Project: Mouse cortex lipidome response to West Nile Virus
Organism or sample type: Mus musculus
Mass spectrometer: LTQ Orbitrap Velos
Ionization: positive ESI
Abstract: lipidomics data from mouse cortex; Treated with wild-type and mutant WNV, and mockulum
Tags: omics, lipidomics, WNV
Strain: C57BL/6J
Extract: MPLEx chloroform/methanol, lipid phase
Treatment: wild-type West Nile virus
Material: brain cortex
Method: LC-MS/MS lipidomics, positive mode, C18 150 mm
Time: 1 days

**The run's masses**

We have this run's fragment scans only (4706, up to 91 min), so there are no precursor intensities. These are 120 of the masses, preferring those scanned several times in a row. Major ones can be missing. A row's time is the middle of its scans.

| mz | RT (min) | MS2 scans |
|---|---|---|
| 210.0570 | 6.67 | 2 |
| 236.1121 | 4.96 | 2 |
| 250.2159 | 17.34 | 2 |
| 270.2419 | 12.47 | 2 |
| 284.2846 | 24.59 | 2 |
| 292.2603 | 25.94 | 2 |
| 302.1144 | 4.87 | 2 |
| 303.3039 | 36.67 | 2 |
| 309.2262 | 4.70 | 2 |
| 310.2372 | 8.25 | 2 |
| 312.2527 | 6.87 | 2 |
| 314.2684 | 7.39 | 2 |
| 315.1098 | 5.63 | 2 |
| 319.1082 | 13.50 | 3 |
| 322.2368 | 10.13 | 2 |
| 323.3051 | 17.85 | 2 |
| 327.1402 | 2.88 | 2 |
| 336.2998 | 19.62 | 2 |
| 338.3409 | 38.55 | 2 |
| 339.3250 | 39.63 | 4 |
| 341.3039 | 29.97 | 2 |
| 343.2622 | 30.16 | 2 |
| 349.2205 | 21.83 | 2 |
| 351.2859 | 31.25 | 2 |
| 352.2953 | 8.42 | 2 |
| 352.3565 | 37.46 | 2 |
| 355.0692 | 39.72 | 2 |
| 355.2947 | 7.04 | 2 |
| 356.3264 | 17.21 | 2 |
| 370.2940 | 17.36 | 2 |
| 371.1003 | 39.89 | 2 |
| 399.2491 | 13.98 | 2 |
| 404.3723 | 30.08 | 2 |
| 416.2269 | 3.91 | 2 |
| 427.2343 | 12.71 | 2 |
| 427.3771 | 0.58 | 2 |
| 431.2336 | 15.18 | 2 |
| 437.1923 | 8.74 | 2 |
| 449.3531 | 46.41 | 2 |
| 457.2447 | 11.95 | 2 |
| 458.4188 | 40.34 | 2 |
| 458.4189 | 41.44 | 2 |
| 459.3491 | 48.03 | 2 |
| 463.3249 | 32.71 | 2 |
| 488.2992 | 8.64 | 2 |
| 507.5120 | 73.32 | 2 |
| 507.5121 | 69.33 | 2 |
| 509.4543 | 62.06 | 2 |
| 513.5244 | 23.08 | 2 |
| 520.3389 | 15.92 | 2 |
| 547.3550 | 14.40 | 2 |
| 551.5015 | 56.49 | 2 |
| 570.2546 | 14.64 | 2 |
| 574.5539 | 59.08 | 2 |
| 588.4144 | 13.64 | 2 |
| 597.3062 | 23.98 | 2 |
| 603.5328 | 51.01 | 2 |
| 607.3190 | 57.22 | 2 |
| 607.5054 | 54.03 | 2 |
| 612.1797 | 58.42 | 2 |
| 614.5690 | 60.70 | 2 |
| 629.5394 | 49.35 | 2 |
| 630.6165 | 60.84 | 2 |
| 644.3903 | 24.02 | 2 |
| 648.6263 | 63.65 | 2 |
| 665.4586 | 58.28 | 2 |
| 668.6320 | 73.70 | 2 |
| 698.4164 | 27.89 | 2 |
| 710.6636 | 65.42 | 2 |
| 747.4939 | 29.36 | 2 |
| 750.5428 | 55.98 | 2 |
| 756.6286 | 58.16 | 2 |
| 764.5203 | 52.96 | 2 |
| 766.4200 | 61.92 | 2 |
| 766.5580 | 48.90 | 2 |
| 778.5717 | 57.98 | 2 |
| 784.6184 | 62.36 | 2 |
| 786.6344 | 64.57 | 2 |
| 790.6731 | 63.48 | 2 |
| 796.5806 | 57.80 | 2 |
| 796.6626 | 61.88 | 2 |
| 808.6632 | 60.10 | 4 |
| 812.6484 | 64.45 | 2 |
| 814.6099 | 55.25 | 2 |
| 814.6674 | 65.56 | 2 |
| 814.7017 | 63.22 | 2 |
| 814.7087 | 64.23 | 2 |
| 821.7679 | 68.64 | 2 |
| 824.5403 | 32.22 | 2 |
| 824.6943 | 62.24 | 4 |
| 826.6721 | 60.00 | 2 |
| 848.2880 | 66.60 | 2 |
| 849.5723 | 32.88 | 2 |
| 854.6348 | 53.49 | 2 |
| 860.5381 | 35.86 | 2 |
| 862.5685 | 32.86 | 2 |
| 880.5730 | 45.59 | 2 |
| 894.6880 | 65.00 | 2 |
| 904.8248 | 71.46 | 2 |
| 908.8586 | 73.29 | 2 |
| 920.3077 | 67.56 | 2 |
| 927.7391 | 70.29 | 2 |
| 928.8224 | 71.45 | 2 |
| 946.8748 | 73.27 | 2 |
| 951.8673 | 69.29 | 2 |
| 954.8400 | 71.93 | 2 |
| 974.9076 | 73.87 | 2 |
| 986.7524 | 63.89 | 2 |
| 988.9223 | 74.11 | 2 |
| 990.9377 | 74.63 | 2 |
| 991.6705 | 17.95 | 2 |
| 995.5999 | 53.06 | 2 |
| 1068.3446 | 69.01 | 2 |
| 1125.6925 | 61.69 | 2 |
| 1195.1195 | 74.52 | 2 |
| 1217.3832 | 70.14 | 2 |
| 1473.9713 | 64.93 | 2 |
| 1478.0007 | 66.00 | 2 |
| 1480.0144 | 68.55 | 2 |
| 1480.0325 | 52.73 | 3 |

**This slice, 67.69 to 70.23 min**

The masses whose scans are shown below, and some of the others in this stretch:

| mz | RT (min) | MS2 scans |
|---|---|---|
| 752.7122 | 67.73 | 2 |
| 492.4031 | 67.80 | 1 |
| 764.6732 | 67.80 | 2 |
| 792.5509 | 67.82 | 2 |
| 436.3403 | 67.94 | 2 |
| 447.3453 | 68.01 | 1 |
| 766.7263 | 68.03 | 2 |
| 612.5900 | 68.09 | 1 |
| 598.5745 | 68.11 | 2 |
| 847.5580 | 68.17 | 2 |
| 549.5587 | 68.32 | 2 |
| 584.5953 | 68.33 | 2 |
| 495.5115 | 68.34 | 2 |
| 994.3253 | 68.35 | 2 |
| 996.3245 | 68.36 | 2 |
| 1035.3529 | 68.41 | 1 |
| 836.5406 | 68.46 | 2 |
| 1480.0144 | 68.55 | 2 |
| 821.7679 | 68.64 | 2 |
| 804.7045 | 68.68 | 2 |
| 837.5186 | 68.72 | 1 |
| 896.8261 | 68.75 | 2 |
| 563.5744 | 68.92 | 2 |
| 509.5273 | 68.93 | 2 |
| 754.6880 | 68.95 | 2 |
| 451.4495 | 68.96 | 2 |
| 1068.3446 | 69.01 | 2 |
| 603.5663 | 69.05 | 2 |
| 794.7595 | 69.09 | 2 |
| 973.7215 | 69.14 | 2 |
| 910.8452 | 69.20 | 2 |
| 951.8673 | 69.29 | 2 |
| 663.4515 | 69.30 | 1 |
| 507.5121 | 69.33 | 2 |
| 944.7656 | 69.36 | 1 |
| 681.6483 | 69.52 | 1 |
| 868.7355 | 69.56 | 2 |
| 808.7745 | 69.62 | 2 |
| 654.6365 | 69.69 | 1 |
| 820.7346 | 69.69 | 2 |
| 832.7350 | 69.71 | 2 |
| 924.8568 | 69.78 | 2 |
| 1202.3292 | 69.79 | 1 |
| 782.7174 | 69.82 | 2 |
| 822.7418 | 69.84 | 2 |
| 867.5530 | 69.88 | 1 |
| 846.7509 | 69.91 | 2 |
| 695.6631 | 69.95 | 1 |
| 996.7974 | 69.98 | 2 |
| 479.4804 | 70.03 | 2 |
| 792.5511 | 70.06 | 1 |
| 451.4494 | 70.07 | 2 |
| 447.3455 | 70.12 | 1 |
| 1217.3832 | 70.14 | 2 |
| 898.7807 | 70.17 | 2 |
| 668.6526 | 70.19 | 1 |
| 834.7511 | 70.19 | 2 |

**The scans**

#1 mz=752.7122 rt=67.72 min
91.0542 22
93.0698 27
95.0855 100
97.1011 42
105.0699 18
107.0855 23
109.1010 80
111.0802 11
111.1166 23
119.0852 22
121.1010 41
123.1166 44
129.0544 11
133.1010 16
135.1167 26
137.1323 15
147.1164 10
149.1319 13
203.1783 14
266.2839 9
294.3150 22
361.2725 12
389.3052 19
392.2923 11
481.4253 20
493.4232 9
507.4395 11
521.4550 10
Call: Tentative composition C47H94NO5+. This scan alone may not settle the call. Confidence 0.72.
Annotated peaks:
  91.0542 = C7H7+
  93.0698 = C7H9+
  95.0855 = C7H11+
  97.1011 = C7H13+
  105.0699 = C8H9+
  107.0855 = C8H11+
  109.1010 = C8H13+
  111.0802 = C7H11O+
  111.1166 = C8H15+
  119.0852 = C9H11+
  121.1010 = C9H13+
  123.1166 = C9H15+
  129.0544 = C6H9O3+
  133.1010 = C10H13+
  135.1167 = C10H15+
  137.1323 = C10H17+
  147.1164 = C11H15+
  149.1319 = C11H17+
  203.1783 = C15H23+
  266.2839 = C18H36N+
  294.3150 = C20H40N+
  361.2725 = C23H37O3+
  389.3052 = C25H41O3+
  481.4253 = C30H57O4+

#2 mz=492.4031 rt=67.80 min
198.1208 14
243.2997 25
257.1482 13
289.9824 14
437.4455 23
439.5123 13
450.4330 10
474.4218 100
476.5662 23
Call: Tentative composition C30H54NO4+. This scan alone may not settle the call.

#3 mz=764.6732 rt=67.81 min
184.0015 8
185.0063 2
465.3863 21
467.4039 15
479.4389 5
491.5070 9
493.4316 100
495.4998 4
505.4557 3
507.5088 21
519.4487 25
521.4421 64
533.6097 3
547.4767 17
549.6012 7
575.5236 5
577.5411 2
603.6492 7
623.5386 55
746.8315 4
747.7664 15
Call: The ion is C47H90NO6+.

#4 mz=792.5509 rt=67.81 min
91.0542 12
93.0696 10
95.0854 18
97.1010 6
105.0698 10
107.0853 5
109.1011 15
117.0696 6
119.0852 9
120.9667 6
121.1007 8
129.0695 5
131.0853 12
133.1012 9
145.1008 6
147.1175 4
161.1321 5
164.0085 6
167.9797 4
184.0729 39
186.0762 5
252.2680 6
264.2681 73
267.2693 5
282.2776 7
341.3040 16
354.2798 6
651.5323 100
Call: The ion is C45H79NO8P+. Confidence 1.00.
Annotated peaks:
  91.0542 = C7H7+
  93.0696 = C7H9+
  95.0854 = C7H11+
  97.1010 = C7H13+
  105.0698 = C8H9+
  107.0853 = C8H11+
  109.1011 = C8H13+
  117.0696 = C9H9+
  119.0852 = C9H11+
  121.1007 = C9H13+
  129.0695 = C10H9+
  131.0853 = C10H11+
  133.1012 = C10H13+
  145.1008 = C11H13+
  147.1175 = C11H15+
  161.1321 = C12H17+
  184.0729 = C5H15NO4P+
  252.2680 = C17H34N+
  264.2681 = C18H34N+
  267.2693 = C18H35O+
  282.2776 = C18H36NO+
  341.3040 = C21H41O3+
  354.2798 = C24H36NO+

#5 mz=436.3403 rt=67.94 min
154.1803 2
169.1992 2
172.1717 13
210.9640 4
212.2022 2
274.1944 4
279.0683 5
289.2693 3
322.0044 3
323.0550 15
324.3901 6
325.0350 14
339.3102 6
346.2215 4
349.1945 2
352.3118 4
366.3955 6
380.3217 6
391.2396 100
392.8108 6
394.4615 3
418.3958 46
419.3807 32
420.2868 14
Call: Tentative composition C26H46NO4+. Some main peaks are unassigned, so the spectrum may be mixed.

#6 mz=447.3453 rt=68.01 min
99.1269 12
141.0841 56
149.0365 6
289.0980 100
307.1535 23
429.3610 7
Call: Tentative composition C28H47O4+. This scan alone may not settle the call. Some main peaks are unassigned, so the spectrum may be mixed.

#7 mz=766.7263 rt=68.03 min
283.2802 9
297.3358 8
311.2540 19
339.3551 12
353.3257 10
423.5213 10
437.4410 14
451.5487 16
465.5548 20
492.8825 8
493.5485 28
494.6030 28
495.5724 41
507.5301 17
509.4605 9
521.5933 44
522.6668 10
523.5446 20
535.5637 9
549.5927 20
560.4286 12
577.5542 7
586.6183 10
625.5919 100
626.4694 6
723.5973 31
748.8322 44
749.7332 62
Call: Tentative composition C48H96NO5+.

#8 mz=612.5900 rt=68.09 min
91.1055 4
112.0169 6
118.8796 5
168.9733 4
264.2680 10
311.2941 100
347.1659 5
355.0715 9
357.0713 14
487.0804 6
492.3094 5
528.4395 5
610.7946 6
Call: Ion C38H78NO4+, likely [M+NH4]+ of C38H74O4; structure open. Confidence 0.80. Class: Fatty Acyls.
Annotated peaks:
  264.2680 = C18H34N+
  311.2941 = C20H39O2+
Chance of each structure for C38H74O4 [M+NH4]+:
  Glycol distearate, CCCCCCCCCCCCCCCCCC(=O)OCCOC(=O)CCCCCCCCCCCCCCCCC, p=0.38
  octatriacontanedioic acid, O=C(O)CCCCCCCCCCCCCCCCCCCCCCCCCCCCCCCCCCCCC(=O)O, p=0.04
  something else, p=0.58

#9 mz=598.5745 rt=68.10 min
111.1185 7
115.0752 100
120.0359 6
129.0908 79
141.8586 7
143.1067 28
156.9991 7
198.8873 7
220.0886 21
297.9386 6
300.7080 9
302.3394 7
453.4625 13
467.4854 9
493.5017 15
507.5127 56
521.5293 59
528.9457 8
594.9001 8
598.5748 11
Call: Tentative composition C37H76NO4+. Confidence 0.72.
Annotated peaks:
  115.0752 = C6H11O2+
  129.0908 = C7H13O2+
  143.1067 = C8H15O2+
  507.5127 = C34H67O2+ loss of C3H9NO2
  521.5293 = C35H69O2+ loss of C2H7NO2
  598.5748 = precursor

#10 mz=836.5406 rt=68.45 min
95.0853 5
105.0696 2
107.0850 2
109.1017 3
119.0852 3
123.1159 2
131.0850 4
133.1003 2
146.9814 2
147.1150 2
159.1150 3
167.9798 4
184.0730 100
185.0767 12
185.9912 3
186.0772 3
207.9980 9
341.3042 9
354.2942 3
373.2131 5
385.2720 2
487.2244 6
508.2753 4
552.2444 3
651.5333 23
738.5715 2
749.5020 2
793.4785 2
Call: Ion C46H79NO10P+, likely [M+H]+ of C46H78NO10P; structure open. Confidence 0.96.
Annotated peaks:
  95.0853 = C7H11+
  184.0730 = C5H15NO4P+
  341.3042 = C21H41O3+
  373.2131 = C19H34O5P+

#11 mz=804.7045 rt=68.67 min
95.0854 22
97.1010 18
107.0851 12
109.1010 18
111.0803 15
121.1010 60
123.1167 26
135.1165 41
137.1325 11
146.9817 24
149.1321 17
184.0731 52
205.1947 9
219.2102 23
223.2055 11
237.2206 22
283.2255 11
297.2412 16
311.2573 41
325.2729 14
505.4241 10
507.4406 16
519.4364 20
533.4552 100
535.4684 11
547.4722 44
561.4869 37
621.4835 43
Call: [M+NH4]+ of TG 47:3, C50H90O6 (rule-based lipid annotation).
Annotated peaks:
  95.0854 = C7H11+
  97.1010 = C7H13+
  107.0851 = C8H11+
  109.1010 = C8H13+
  111.0803 = C7H11O+
  121.1010 = C9H13+
  123.1167 = C9H15+
  135.1165 = C10H15+
  137.1325 = C10H17+
  149.1321 = C11H17+
  205.1947 = C15H25+
  219.2102 = C16H27+
  223.2055 = C15H27O+
  237.2206 = C16H29O+
  283.2255 = C17H31O3+
  297.2412 = C18H33O3+
  311.2573 = C19H35O3+
  325.2729 = C20H37O3+
  505.4241 = C32H57O4+
  507.4406 = C32H59O4+
  533.4552 = C34H61O4+
  547.4722 = C35H63O4+
  561.4869 = C36H65O4+

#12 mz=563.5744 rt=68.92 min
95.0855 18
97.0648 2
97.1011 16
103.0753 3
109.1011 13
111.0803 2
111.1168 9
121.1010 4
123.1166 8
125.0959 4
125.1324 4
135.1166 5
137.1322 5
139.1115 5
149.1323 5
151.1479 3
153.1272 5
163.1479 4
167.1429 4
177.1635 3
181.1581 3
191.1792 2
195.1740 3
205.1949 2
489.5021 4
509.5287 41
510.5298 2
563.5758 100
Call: Tentative composition C38H75O2+. Another ion of the same compound would help confirm this. Confidence 0.66.
Annotated peaks:
  95.0855 = C7H11+
  97.0648 = C6H9O+
  97.1011 = C7H13+
  103.0753 = C5H11O2+
  109.1011 = C8H13+
  111.0803 = C7H11O+
  111.1168 = C8H15+
  121.1010 = C9H13+
  123.1166 = C9H15+
  125.0959 = C8H13O+
  125.1324 = C9H17+
  135.1166 = C10H15+
  137.1322 = C10H17+
  139.1115 = C9H15O+
  149.1323 = C11H17+
  151.1479 = C11H19+
  153.1272 = C10H17O+
  163.1479 = C12H19+
  167.1429 = C11H19O+
  177.1635 = C13H21+
  181.1581 = C12H21O+
  191.1792 = C14H23+
  195.1740 = C13H23O+
  205.1949 = C15H25+
  489.5021 = C34H65O+ loss of C4H10O
  509.5287 = C34H69O2+ loss of C4H6
  563.5758 = precursor

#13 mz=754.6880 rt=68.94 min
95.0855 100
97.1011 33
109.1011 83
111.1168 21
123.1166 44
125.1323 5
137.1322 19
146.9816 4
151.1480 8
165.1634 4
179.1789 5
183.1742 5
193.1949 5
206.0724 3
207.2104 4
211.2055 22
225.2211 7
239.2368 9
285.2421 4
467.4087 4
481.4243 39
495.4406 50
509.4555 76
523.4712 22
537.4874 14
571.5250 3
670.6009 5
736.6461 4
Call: triacylglycerol; TG 43:0; C46H88O6; [M+NH4]+.
Annotated peaks:
  95.0855 = C7H11+
  97.1011 = C7H13+
  109.1011 = C8H13+
  111.1168 = C8H15+
  123.1166 = C9H15+
  125.1323 = C9H17+
  137.1322 = C10H17+
  151.1480 = C11H19+
  165.1634 = C12H21+
  179.1789 = C13H23+
  183.1742 = C12H23O+
  193.1949 = C14H25+
  211.2055 = C14H27O+
  225.2211 = C15H29O+
  239.2368 = C16H31O+
  285.2421 = C17H33O3+
  467.4087 = C29H55O4+
  481.4243 = C30H57O4+
  495.4406 = C31H59O4+
  509.4555 = C32H61O4+
  523.4712 = C33H63O4+
  537.4874 = C34H65O4+

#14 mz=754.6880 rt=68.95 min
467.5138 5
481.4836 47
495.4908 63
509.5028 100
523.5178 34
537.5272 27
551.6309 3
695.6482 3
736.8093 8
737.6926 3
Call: The ion is C46H92NO6+. This scan alone may not settle the call.

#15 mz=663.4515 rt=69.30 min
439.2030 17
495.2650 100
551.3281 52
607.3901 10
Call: [M+H]+, C42H63O4P, CC(C)(C)c1ccc(OP(=O)(Oc2ccc(C(C)(C)C)cc2C(C)(C)C)Oc2ccc(C(C)(C)C)cc2C(C)(C)C)c(C(C)(C)C)c1, Tris(2,4-di-tert-butylphenyl)phosphate [level 2].
Annotated peaks:
  439.2030 = C26H32O4P+
  495.2650 = C30H40O4P+
  551.3281 = C34H48O4P+
  607.3901 = C38H56O4P+ loss of C4H8

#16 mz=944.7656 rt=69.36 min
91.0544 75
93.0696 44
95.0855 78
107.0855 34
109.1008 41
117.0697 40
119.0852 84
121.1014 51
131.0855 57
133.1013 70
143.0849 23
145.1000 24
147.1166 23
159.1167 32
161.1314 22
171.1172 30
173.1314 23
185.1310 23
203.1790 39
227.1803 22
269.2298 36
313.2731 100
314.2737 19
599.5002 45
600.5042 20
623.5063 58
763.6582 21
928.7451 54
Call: The ion is C61H102NO6+. Confidence 0.99. Class: Glycerolipids.
Annotated peaks:
  91.0544 = C7H7+
  93.0696 = C7H9+
  95.0855 = C7H11+
  107.0855 = C8H11+
  109.1008 = C8H13+
  117.0697 = C9H9+
  119.0852 = C9H11+
  121.1014 = C9H13+
  131.0855 = C10H11+
  133.1013 = C10H13+
  143.0849 = C11H11+
  147.1166 = C11H15+
  159.1167 = C12H15+
  161.1314 = C12H17+
  171.1172 = C13H15+
  173.1314 = C13H17+
  203.1790 = C15H23+
  313.2731 = C19H37O3+
  623.5063 = C44H65NO+•
  763.6582 = C51H87O4+

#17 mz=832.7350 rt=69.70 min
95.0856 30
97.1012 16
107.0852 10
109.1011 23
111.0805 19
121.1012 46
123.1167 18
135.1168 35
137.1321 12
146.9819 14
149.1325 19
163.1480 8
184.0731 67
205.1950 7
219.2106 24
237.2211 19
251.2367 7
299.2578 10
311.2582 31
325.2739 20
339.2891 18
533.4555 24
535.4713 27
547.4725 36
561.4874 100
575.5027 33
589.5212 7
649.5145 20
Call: Level 3: TG 49:3 | C52H94O6 | [M+NH4]+.
Annotated peaks:
  95.0856 = C7H11+
  97.1012 = C7H13+
  107.0852 = C8H11+
  109.1011 = C8H13+
  111.0805 = C7H11O+
  121.1012 = C9H13+
  123.1167 = C9H15+
  135.1168 = C10H15+
  137.1321 = C10H17+
  149.1325 = C11H17+
  163.1480 = C12H19+
  205.1950 = C15H25+
  219.2106 = C16H27+
  237.2211 = C16H29O+
  251.2367 = C17H31O+
  299.2578 = C18H35O3+
  311.2582 = C19H35O3+
  325.2739 = C20H37O3+
  339.2891 = C21H39O3+
  533.4555 = C34H61O4+
  535.4713 = C34H63O4+
  547.4725 = C35H63O4+
  561.4874 = C36H65O4+
  575.5027 = C37H67O4+
  589.5212 = C38H69O4+

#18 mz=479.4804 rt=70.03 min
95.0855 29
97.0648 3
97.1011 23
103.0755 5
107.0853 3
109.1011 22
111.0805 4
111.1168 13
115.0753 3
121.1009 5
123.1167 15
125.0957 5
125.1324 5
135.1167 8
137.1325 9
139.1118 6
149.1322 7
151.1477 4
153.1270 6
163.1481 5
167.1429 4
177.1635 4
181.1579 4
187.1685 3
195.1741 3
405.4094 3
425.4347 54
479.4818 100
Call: Tentative composition C32H63O2+. Confidence 0.58.
Annotated peaks:
  95.0855 = C7H11+
  97.0648 = C6H9O+
  97.1011 = C7H13+
  103.0755 = C5H11O2+
  107.0853 = C8H11+
  109.1011 = C8H13+
  111.0805 = C7H11O+
  111.1168 = C8H15+
  115.0753 = C6H11O2+
  121.1009 = C9H13+
  123.1167 = C9H15+
  125.0957 = C8H13O+
  125.1324 = C9H17+
  135.1167 = C10H15+
  137.1325 = C10H17+
  139.1118 = C9H15O+
  149.1322 = C11H17+
  151.1477 = C11H19+
  153.1270 = C10H17O+
  163.1481 = C12H19+
  167.1429 = C11H19O+
  177.1635 = C13H21+
  181.1579 = C12H21O+
  187.1685 = C11H23O2+
  195.1741 = C13H23O+
  405.4094 = C28H53O+ loss of C4H10O
  425.4347 = C28H57O2+ loss of C4H6
  479.4818 = precursor

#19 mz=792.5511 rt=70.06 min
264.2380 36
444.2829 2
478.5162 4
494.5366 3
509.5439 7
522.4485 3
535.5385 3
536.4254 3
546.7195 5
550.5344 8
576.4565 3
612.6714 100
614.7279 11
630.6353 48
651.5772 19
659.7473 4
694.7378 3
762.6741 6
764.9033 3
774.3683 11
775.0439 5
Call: Tentative composition C45H79NO8P+.

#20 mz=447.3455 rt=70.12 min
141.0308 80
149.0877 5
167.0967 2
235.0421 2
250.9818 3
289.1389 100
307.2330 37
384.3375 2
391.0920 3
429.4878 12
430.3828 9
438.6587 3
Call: Tentative composition C28H47O4+. This scan alone may not settle the call. Some main peaks are unassigned, so the spectrum may be mixed.

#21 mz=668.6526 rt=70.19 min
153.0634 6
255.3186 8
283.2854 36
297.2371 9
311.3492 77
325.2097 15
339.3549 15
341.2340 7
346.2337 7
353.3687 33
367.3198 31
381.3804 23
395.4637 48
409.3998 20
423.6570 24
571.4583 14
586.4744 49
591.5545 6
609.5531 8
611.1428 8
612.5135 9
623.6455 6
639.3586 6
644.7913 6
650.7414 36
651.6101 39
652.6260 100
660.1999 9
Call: Tentative composition C42H86NO4+.

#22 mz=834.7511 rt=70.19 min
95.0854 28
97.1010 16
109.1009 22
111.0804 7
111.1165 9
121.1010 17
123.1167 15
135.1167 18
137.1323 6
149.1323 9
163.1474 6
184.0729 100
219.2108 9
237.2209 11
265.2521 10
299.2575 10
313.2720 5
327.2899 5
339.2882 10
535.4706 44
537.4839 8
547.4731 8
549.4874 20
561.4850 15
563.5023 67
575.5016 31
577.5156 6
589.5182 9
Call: Lipid: TG 49:2 (C52H96O6, [M+NH4]+).
Annotated peaks:
  95.0854 = C7H11+
  97.1010 = C7H13+
  109.1009 = C8H13+
  111.0804 = C7H11O+
  111.1165 = C8H15+
  121.1010 = C9H13+
  123.1167 = C9H15+
  135.1167 = C10H15+
  137.1323 = C10H17+
  149.1323 = C11H17+
  163.1474 = C12H19+
  219.2108 = C16H27+
  237.2209 = C16H29O+
  265.2521 = C18H33O+
  299.2575 = C18H35O3+
  327.2899 = C20H39O3+
  339.2882 = C21H39O3+
  535.4706 = C34H63O4+
  547.4731 = C35H63O4+
  549.4874 = C35H65O4+
  561.4850 = C36H65O4+
  563.5023 = C36H67O4+
  575.5016 = C37H67O4+
  589.5182 = C38H69O4+

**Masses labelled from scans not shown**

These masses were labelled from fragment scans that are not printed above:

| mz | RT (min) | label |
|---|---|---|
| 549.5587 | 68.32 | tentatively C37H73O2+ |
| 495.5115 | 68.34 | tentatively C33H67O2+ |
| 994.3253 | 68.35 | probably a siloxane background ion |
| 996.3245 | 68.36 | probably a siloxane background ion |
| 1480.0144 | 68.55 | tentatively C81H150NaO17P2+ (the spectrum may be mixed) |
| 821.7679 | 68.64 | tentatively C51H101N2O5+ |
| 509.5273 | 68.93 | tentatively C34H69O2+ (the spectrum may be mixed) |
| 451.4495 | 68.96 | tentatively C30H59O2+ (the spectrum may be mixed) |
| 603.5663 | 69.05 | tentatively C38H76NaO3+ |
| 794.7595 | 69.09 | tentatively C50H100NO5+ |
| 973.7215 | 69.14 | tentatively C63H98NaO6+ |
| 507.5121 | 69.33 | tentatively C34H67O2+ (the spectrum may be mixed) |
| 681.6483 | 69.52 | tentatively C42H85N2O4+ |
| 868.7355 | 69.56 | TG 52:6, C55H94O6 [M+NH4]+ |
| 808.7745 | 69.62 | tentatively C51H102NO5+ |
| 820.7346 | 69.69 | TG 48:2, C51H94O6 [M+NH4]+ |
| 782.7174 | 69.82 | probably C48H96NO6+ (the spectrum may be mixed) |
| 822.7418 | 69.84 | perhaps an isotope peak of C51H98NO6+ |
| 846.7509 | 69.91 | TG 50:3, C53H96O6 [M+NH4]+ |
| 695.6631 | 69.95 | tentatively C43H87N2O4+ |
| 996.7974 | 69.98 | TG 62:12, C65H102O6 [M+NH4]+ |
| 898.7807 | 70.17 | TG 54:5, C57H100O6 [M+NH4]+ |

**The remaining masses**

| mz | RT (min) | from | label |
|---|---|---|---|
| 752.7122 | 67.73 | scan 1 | tentatively C47H94NO5+ |
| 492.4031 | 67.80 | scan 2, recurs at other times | tentatively C30H54NO4+ (perhaps background, or a peak's tail) |
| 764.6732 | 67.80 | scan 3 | probably C47H90NO6+ |
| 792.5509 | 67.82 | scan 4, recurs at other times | C45H79NO8P+ (perhaps background, or a peak's tail) |
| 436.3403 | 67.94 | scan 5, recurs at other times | tentatively C26H46NO4+ (the spectrum may be mixed) (perhaps background, or a peak's tail) |
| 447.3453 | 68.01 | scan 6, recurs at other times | tentatively C28H47O4+ (the spectrum may be mixed) (perhaps background, or a peak's tail) |
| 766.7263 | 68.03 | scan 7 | tentatively C48H96NO5+ |
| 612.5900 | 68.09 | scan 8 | probably C38H74O4 [M+NH4]+ |
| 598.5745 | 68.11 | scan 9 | tentatively C37H76NO4+ |
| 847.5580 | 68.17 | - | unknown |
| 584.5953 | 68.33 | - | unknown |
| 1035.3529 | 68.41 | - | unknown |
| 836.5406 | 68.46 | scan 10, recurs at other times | probably C46H78NO10P [M+H]+ (perhaps background, or a peak's tail) |
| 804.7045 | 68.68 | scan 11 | TG 47:3, C50H90O6 [M+NH4]+ |
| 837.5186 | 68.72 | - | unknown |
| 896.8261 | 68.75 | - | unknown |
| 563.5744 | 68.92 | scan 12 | tentatively C38H75O2+ |
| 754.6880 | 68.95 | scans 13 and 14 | TG 43:0, C46H88O6 [M+NH4]+ |
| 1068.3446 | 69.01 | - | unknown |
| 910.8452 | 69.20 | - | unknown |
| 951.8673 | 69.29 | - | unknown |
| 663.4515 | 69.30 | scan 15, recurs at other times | putatively Tris(2,4-di-tert-butylphenyl)phosphate, C42H63O4P [M+H]+, usually a lab contaminant (perhaps background, or a peak's tail) |
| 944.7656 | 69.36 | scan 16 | C61H102NO6+ |
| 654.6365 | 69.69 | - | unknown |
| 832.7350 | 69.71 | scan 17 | TG 49:3, C52H94O6 [M+NH4]+ |
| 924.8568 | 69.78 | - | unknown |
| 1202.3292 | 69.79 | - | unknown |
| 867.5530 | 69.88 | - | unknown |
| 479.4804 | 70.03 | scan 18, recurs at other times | tentatively C32H63O2+ (perhaps background, or a peak's tail) |
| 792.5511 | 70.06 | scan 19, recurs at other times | tentatively C45H79NO8P+ (perhaps background, or a peak's tail) |
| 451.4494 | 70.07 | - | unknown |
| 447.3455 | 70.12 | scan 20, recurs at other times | tentatively C28H47O4+ (the spectrum may be mixed) (perhaps background, or a peak's tail) |
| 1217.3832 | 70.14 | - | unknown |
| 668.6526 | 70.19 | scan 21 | tentatively C42H86NO4+ |
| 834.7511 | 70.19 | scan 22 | TG 49:2, C52H96O6 [M+NH4]+ |